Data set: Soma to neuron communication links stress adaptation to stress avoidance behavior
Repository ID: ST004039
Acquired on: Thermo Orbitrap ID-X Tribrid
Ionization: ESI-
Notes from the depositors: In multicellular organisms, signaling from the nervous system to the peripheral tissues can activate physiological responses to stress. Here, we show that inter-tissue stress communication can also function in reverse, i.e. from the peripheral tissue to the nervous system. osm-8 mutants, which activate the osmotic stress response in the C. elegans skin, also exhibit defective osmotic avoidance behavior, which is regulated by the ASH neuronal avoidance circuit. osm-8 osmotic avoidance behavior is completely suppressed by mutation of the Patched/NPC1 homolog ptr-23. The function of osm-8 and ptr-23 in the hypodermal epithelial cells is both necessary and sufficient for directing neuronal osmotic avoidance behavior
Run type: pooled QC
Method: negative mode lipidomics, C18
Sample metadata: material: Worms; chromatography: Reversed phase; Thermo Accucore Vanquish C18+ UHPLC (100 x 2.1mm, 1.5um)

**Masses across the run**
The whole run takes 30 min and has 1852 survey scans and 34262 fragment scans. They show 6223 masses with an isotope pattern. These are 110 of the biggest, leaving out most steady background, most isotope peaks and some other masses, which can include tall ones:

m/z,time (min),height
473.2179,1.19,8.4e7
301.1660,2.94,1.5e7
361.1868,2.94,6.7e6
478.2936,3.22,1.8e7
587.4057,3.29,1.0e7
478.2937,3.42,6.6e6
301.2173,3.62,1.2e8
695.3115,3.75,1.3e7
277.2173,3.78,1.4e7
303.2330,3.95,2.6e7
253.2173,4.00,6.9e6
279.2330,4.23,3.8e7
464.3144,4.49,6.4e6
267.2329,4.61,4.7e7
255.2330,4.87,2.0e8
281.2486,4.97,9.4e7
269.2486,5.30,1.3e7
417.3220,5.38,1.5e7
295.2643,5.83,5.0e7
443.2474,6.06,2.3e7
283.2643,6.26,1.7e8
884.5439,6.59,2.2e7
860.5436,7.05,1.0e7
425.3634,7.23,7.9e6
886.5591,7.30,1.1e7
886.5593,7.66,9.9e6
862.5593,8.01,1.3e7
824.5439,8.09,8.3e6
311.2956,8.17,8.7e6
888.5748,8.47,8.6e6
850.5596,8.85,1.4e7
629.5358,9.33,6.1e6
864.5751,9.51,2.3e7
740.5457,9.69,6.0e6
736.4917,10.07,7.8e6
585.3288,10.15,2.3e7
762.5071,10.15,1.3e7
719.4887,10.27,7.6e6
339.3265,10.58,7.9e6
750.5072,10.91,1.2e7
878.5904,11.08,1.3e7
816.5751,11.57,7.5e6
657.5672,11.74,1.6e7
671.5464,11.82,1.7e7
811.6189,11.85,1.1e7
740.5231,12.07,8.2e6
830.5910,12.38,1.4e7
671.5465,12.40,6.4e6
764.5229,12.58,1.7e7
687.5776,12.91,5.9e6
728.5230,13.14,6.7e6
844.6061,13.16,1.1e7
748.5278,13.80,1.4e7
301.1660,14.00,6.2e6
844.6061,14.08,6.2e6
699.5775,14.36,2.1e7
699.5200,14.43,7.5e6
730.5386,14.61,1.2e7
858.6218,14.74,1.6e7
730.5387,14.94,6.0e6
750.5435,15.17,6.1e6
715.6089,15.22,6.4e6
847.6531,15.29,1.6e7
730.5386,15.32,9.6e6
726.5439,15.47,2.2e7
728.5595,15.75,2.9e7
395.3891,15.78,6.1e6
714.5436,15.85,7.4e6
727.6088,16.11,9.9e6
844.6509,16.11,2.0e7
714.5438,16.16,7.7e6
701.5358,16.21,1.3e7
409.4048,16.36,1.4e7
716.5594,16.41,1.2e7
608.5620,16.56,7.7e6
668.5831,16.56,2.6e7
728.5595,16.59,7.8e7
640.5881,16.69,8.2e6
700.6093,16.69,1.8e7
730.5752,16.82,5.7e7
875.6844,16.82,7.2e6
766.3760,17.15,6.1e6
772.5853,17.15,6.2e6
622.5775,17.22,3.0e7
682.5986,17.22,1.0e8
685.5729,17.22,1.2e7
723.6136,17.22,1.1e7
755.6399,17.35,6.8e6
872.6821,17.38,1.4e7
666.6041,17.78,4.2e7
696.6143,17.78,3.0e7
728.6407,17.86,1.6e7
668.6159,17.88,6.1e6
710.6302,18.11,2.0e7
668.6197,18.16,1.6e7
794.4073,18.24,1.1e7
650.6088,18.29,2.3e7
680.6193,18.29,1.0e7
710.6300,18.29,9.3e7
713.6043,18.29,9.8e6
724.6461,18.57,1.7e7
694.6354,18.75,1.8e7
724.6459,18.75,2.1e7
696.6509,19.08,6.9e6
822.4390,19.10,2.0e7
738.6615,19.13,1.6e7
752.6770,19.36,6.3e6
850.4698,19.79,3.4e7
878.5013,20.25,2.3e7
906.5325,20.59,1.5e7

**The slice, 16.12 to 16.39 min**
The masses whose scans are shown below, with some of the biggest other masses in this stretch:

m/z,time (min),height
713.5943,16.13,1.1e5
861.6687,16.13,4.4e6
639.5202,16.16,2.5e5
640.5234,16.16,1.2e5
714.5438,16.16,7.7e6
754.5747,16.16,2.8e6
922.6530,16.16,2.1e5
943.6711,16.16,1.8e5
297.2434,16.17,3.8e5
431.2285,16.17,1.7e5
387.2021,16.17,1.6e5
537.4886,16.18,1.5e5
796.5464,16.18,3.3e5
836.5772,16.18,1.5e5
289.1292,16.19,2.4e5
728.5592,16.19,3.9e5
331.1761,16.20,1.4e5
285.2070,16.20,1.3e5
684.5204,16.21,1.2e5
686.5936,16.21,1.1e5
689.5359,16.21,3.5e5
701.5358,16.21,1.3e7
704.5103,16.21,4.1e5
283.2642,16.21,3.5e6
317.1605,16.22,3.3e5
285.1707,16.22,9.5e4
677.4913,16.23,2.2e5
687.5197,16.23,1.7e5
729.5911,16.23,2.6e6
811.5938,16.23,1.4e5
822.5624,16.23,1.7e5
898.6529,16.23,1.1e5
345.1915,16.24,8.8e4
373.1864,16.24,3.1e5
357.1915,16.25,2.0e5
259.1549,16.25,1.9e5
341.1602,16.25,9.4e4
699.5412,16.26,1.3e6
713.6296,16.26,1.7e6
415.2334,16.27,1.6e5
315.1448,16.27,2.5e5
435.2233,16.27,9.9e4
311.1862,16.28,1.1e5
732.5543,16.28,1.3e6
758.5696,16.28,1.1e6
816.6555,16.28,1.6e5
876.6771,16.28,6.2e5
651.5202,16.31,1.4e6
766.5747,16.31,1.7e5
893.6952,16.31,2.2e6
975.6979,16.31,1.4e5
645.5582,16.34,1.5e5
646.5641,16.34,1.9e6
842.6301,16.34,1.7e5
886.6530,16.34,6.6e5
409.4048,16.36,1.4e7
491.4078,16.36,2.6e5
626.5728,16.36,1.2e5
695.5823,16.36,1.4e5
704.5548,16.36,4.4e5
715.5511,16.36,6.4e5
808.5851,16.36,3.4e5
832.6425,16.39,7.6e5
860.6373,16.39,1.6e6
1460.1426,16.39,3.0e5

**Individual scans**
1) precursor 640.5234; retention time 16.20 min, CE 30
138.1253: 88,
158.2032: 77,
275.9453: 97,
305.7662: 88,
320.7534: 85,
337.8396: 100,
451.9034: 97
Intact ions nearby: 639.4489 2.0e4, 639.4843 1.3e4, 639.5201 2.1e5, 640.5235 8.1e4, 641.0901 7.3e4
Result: Likely inorganic or metal-containing ion. Confidence 0.65.

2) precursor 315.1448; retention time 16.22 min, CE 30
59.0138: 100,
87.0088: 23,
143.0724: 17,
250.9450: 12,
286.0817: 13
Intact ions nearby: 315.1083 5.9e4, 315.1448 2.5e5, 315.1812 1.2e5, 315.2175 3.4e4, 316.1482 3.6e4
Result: Composition C15H23O7-; not identified further. A better scan would help confirm this. Confidence 0.93.
Peak formulas, by exact mass:
- 59.0138: C2H3O2-
- 87.0088: C3H3O3-

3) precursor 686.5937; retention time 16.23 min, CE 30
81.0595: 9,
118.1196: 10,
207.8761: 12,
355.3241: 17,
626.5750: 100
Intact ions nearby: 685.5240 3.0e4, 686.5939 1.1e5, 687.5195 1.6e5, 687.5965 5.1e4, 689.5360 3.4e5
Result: Composition C40H80NO7-; not identified further.

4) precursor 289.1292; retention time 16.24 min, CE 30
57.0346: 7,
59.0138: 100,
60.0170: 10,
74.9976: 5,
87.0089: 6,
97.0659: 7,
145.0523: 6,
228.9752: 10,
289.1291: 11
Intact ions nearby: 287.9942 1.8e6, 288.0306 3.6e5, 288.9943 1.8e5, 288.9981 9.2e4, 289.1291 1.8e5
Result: Ion formula probably C13H21O7-. Confidence 0.80. The spectrum may be mixed.
Peak formulas, by exact mass:
- 57.0346: C3H5O-
- 59.0138: C2H3O2-
- 87.0089: C3H3O3-
- 97.0659: C6H9O-
- 289.1291: C13H21O7- precursor

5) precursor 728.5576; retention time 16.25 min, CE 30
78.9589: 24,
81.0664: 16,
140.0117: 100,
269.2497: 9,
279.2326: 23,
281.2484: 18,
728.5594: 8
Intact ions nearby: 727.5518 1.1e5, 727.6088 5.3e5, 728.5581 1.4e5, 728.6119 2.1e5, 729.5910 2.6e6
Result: Tentatively the lipid PE O-36:2 (C41H80NO7P, [M-H]-). Confidence 0.51. The spectrum may be mixed.
Peak formulas, by exact mass:
- 78.9589: O3P-
- 140.0117: C2H7NO4P-
- 279.2326: C18H31O2-
- 281.2484: C18H33O2-
- 728.5594: C41H79NO7P- precursor

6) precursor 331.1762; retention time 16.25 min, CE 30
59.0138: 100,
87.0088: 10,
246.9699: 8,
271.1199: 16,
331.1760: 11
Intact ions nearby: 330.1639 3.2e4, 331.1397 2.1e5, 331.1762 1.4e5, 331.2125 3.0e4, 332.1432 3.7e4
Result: Composition C16H27O7-; not identified further. Confidence 0.98.
Peak formulas, by exact mass:
- 59.0138: C2H3O2-
- 87.0088: C3H3O3-
- 331.1760: C16H27O7- precursor

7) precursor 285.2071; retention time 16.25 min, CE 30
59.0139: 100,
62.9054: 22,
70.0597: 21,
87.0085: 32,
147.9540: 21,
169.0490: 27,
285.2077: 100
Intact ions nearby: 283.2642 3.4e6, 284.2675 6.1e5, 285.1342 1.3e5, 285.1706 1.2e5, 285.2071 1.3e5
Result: Ion formula probably C16H29O4-. Confidence 0.81. The spectrum may be mixed.
Peak formulas, by exact mass:
- 59.0139: C2H3O2-
- 87.0085: C3H3O3-
- 285.2077: C16H29O4- precursor

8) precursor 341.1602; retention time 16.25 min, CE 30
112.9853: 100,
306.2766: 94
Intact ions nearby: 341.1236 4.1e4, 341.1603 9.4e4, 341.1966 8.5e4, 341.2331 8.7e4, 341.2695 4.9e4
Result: Ion formula probably C17H25O7-. A better scan would help confirm this. The spectrum may be mixed.

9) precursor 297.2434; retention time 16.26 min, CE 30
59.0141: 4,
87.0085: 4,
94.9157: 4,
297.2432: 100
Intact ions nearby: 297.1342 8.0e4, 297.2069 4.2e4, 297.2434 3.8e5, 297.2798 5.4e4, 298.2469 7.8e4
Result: Composition C18H33O3-; not identified further. Confidence 0.90.
Peak formulas, by exact mass:
- 59.0141: C2H3O2-
- 87.0085: C3H3O3-
- 297.2432: C18H33O3- precursor

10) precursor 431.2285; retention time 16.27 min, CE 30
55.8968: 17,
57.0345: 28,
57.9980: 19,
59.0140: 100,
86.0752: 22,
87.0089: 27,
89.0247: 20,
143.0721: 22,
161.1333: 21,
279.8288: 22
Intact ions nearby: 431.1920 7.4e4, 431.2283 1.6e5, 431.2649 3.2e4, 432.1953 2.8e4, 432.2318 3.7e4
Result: Composition C21H35O9-; not identified further. Confidence 0.96.
Peak formulas, by exact mass:
- 57.0345: C3H5O-
- 59.0140: C2H3O2-
- 87.0089: C3H3O3-
- 89.0247: C3H5O3-
- 143.0721: C7H11O3-
- 161.1333: C12H17-

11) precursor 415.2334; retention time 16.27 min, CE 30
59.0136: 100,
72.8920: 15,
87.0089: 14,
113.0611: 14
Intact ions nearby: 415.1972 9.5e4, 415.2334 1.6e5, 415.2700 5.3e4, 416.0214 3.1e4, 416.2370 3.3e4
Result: Composition C21H35O8-; not identified further. Confidence 0.93.
Peak formulas, by exact mass:
- 59.0136: C2H3O2-
- 87.0089: C3H3O3-
- 113.0611: C6H9O2-

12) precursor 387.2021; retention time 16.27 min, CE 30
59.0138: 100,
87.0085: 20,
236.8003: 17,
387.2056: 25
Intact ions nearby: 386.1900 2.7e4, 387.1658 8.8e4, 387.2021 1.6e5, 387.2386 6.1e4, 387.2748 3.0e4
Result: Composition C19H31O8-; not identified further. Confidence 0.95.
Peak formulas, by exact mass:
- 59.0138: C2H3O2-
- 87.0085: C3H3O3-
- 387.2056: C19H31O8- precursor

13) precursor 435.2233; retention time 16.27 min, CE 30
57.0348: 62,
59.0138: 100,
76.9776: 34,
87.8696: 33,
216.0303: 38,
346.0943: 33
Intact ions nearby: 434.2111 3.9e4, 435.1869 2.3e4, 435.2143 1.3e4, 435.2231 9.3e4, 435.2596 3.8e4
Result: Composition C20H35O10-; not identified further. A better scan would help confirm this. Confidence 0.92.
Peak formulas, by exact mass:
- 57.0348: C3H5O-
- 59.0138: C2H3O2-

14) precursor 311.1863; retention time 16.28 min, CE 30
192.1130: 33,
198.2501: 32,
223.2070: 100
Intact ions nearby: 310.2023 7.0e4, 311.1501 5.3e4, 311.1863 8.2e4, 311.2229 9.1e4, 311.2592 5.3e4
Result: Ion formula probably C17H27O5-. Confidence 0.64. The spectrum may be mixed.
Peak formulas, by exact mass:
- 223.2070: C15H27O- (loss of C2O4)

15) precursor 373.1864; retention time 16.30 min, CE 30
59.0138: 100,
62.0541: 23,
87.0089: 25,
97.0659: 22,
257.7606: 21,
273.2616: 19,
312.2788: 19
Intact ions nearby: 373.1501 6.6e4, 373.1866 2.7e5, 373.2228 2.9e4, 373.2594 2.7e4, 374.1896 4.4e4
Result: Composition C18H29O8-; not identified further. Confidence 0.98.
Peak formulas, by exact mass:
- 59.0138: C2H3O2-
- 87.0089: C3H3O3-
- 97.0659: C6H9O-

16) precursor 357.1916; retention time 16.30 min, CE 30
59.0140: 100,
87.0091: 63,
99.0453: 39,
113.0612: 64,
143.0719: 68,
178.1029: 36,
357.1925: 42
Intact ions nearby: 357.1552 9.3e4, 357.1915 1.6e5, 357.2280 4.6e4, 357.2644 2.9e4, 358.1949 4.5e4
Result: Composition C18H29O7-; not identified further. Confidence 0.97.
Peak formulas, by exact mass:
- 59.0140: C2H3O2-
- 87.0091: C3H3O3-
- 99.0453: C5H7O2-
- 113.0612: C6H9O2-
- 143.0719: C7H11O3-
- 357.1925: C18H29O7- precursor

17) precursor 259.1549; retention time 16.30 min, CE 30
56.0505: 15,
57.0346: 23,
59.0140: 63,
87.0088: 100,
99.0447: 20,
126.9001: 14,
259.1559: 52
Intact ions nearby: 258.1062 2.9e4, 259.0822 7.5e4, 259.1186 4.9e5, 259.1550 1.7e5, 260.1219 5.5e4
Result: Composition C13H23O5-; not identified further. Confidence 1.00.
Peak formulas, by exact mass:
- 57.0346: C3H5O-
- 59.0140: C2H3O2-
- 87.0088: C3H3O3-
- 99.0447: C5H7O2-
- 259.1559: C13H23O5- precursor

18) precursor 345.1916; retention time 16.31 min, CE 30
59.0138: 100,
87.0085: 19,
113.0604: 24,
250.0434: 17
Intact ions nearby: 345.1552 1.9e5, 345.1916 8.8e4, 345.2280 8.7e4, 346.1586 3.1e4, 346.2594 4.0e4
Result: Composition C17H29O7-; not identified further. Confidence 0.97.
Peak formulas, by exact mass:
- 59.0138: C2H3O2-
- 87.0085: C3H3O3-
- 113.0604: C6H9O2-

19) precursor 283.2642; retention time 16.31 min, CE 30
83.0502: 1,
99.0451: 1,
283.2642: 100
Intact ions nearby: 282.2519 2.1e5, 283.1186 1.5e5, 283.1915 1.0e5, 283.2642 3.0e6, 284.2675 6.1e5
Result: Composition C18H35O2-; not identified further. May be an in-source fragment. Confidence 1.00.
Peak formulas, by exact mass:
- 83.0502: C5H7O-
- 99.0451: C5H7O2-
- 283.2642: C18H35O2- precursor

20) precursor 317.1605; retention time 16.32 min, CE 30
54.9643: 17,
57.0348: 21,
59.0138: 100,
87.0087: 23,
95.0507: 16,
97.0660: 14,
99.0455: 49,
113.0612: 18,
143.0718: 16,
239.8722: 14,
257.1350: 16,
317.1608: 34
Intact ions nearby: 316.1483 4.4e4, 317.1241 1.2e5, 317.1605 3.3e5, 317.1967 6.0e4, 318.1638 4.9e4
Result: Composition C15H25O7-; not identified further. Confidence 0.92.
Peak formulas, by exact mass:
- 57.0348: C3H5O-
- 59.0138: C2H3O2-
- 87.0087: C3H3O3-
- 95.0507: C6H7O-
- 97.0660: C6H9O-
- 99.0455: C5H7O2-
- 113.0612: C6H9O2-
- 143.0718: C7H11O3-
- 317.1608: C15H25O7- precursor

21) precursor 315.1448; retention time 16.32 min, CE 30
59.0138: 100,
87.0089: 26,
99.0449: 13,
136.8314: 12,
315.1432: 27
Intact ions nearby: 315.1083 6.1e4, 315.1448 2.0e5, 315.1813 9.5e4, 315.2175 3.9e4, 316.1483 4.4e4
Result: Composition C15H23O7-; not identified further. Confidence 0.91.
Peak formulas, by exact mass:
- 59.0138: C2H3O2-
- 87.0089: C3H3O3-
- 99.0449: C5H7O2-
- 315.1432: C15H23O7- precursor

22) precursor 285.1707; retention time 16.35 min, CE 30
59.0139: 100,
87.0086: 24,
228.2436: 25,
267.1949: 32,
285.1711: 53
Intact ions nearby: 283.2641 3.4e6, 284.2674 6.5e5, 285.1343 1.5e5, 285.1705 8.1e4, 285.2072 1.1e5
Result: Ion formula probably C15H25O5-. Confidence 0.62. The spectrum may be mixed.
Peak formulas, by exact mass:
- 59.0139: C2H3O2-
- 87.0086: C3H3O3-
- 285.1711: C15H25O5- precursor

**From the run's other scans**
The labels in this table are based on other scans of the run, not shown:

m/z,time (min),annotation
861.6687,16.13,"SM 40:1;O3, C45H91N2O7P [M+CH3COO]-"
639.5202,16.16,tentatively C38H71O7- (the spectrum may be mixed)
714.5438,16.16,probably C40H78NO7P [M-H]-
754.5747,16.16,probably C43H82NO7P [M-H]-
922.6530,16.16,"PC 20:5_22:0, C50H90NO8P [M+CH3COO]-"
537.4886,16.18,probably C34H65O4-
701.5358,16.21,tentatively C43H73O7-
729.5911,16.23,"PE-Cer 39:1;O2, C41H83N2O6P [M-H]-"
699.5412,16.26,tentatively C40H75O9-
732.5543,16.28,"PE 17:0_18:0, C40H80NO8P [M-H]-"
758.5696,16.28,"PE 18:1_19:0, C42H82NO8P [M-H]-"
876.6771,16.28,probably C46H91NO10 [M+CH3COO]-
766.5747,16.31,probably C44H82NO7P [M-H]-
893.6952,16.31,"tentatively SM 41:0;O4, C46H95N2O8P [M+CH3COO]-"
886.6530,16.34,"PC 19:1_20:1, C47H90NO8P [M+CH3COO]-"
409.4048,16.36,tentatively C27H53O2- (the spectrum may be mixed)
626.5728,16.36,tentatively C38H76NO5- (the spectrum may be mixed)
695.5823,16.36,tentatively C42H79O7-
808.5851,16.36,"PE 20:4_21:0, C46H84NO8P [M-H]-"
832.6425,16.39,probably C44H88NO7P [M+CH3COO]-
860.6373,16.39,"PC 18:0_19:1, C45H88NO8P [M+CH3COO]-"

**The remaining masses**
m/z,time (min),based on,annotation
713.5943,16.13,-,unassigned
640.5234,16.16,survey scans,probably an isotope peak of 639.5202
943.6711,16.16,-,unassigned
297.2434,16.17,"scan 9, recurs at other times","C18H33O3- (perhaps background, or a peak's tail)"
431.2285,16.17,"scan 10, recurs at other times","C21H35O9- (perhaps background, or a peak's tail)"
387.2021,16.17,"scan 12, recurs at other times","C19H31O8- (perhaps background, or a peak's tail)"
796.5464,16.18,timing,probably [M-H+CH3COONa]- of the molecule that gives 714.5438 (C40H78NO7P)
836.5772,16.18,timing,probably [M-H+CH3COONa]- of the molecule that gives 754.5747 (C43H82NO7P)
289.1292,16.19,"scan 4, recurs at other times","tentatively C13H21O7- (the spectrum may be mixed) (perhaps background, or a peak's tail)"
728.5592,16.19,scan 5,"tentatively PE O-36:2, C41H80NO7P [M-H]- (the spectrum may be mixed)"
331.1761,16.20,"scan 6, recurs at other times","C16H27O7- (perhaps background, or a peak's tail)"
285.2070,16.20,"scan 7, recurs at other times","tentatively C16H29O4- (the spectrum may be mixed) (perhaps background, or a peak's tail)"
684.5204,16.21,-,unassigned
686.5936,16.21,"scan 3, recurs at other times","probably C40H80NO7- (perhaps background, or a peak's tail)"
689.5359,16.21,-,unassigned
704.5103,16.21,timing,probably [M+NO3]- of the molecule that gives 701.5358 (tentatively C41H70O5)
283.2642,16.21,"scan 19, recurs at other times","C18H35O2- (perhaps background, or a peak's tail)"
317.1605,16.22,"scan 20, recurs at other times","C15H25O7- (perhaps background, or a peak's tail)"
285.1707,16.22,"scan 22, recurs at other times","tentatively C15H25O5- (the spectrum may be mixed) (perhaps background, or a peak's tail)"
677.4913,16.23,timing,probably [M+Cl]- of the molecule that gives 701.5358 (tentatively C41H70O5)
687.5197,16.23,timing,probably [M+HCOO]- of the molecule that gives 701.5358 (tentatively C41H70O5)
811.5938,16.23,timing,probably [M-H+CH3COONa]- of the molecule that gives 729.5911 (PE-Cer 39:1;O2)
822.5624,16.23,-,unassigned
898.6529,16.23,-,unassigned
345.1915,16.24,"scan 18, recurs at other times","C17H29O7- (perhaps background, or a peak's tail)"
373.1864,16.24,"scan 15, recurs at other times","C18H29O8- (perhaps background, or a peak's tail)"
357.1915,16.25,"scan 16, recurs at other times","C18H29O7- (perhaps background, or a peak's tail)"
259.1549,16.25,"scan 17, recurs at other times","C13H23O5- (perhaps background, or a peak's tail)"
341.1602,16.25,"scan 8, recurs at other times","tentatively C17H25O7- (the spectrum may be mixed) (perhaps background, or a peak's tail)"
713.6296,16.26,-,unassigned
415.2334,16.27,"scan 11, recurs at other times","C21H35O8- (perhaps background, or a peak's tail)"
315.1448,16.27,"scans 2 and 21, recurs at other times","probably C15H23O7- (perhaps background, or a peak's tail)"
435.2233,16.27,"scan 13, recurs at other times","probably C20H35O10- (perhaps background, or a peak's tail)"
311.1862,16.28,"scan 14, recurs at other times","tentatively C17H27O5- (the spectrum may be mixed) (perhaps background, or a peak's tail)"
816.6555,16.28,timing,probably [M-H]- of the molecule that gives 876.6771 (C46H91NO10)
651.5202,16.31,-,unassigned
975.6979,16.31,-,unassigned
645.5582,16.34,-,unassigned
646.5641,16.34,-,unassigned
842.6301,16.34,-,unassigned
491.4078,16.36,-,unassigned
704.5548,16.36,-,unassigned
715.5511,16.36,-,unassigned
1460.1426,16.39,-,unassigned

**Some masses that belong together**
- At 16.16 min, 2 masses probably come from one molecule, C40H78NO7P: 714.5438 [M-H]- and 796.5464 [M-H+CH3COONa]-.
- At 16.16 min, 2 masses probably come from one molecule, C43H82NO7P: 754.5747 [M-H]- and 836.5772 [M-H+CH3COONa]-.
- At 16.21 min, 4 masses probably come from one molecule, C41H70O5: 701.5358 [M+CH3COO]-, 687.5197 [M+HCOO]-, 677.4913 [M+Cl]- and 704.5103 [M+NO3]-.
- At 16.23 min, 2 masses probably come from one molecule, PE-Cer 39:1;O2 (C41H83N2O6P): 729.5911 [M-H]- and 811.5938 [M-H+CH3COONa]-.
- At 16.28 min, 2 masses probably come from one molecule, C46H91NO10: 876.6771 [M+CH3COO]- and 816.6555 [M-H]-.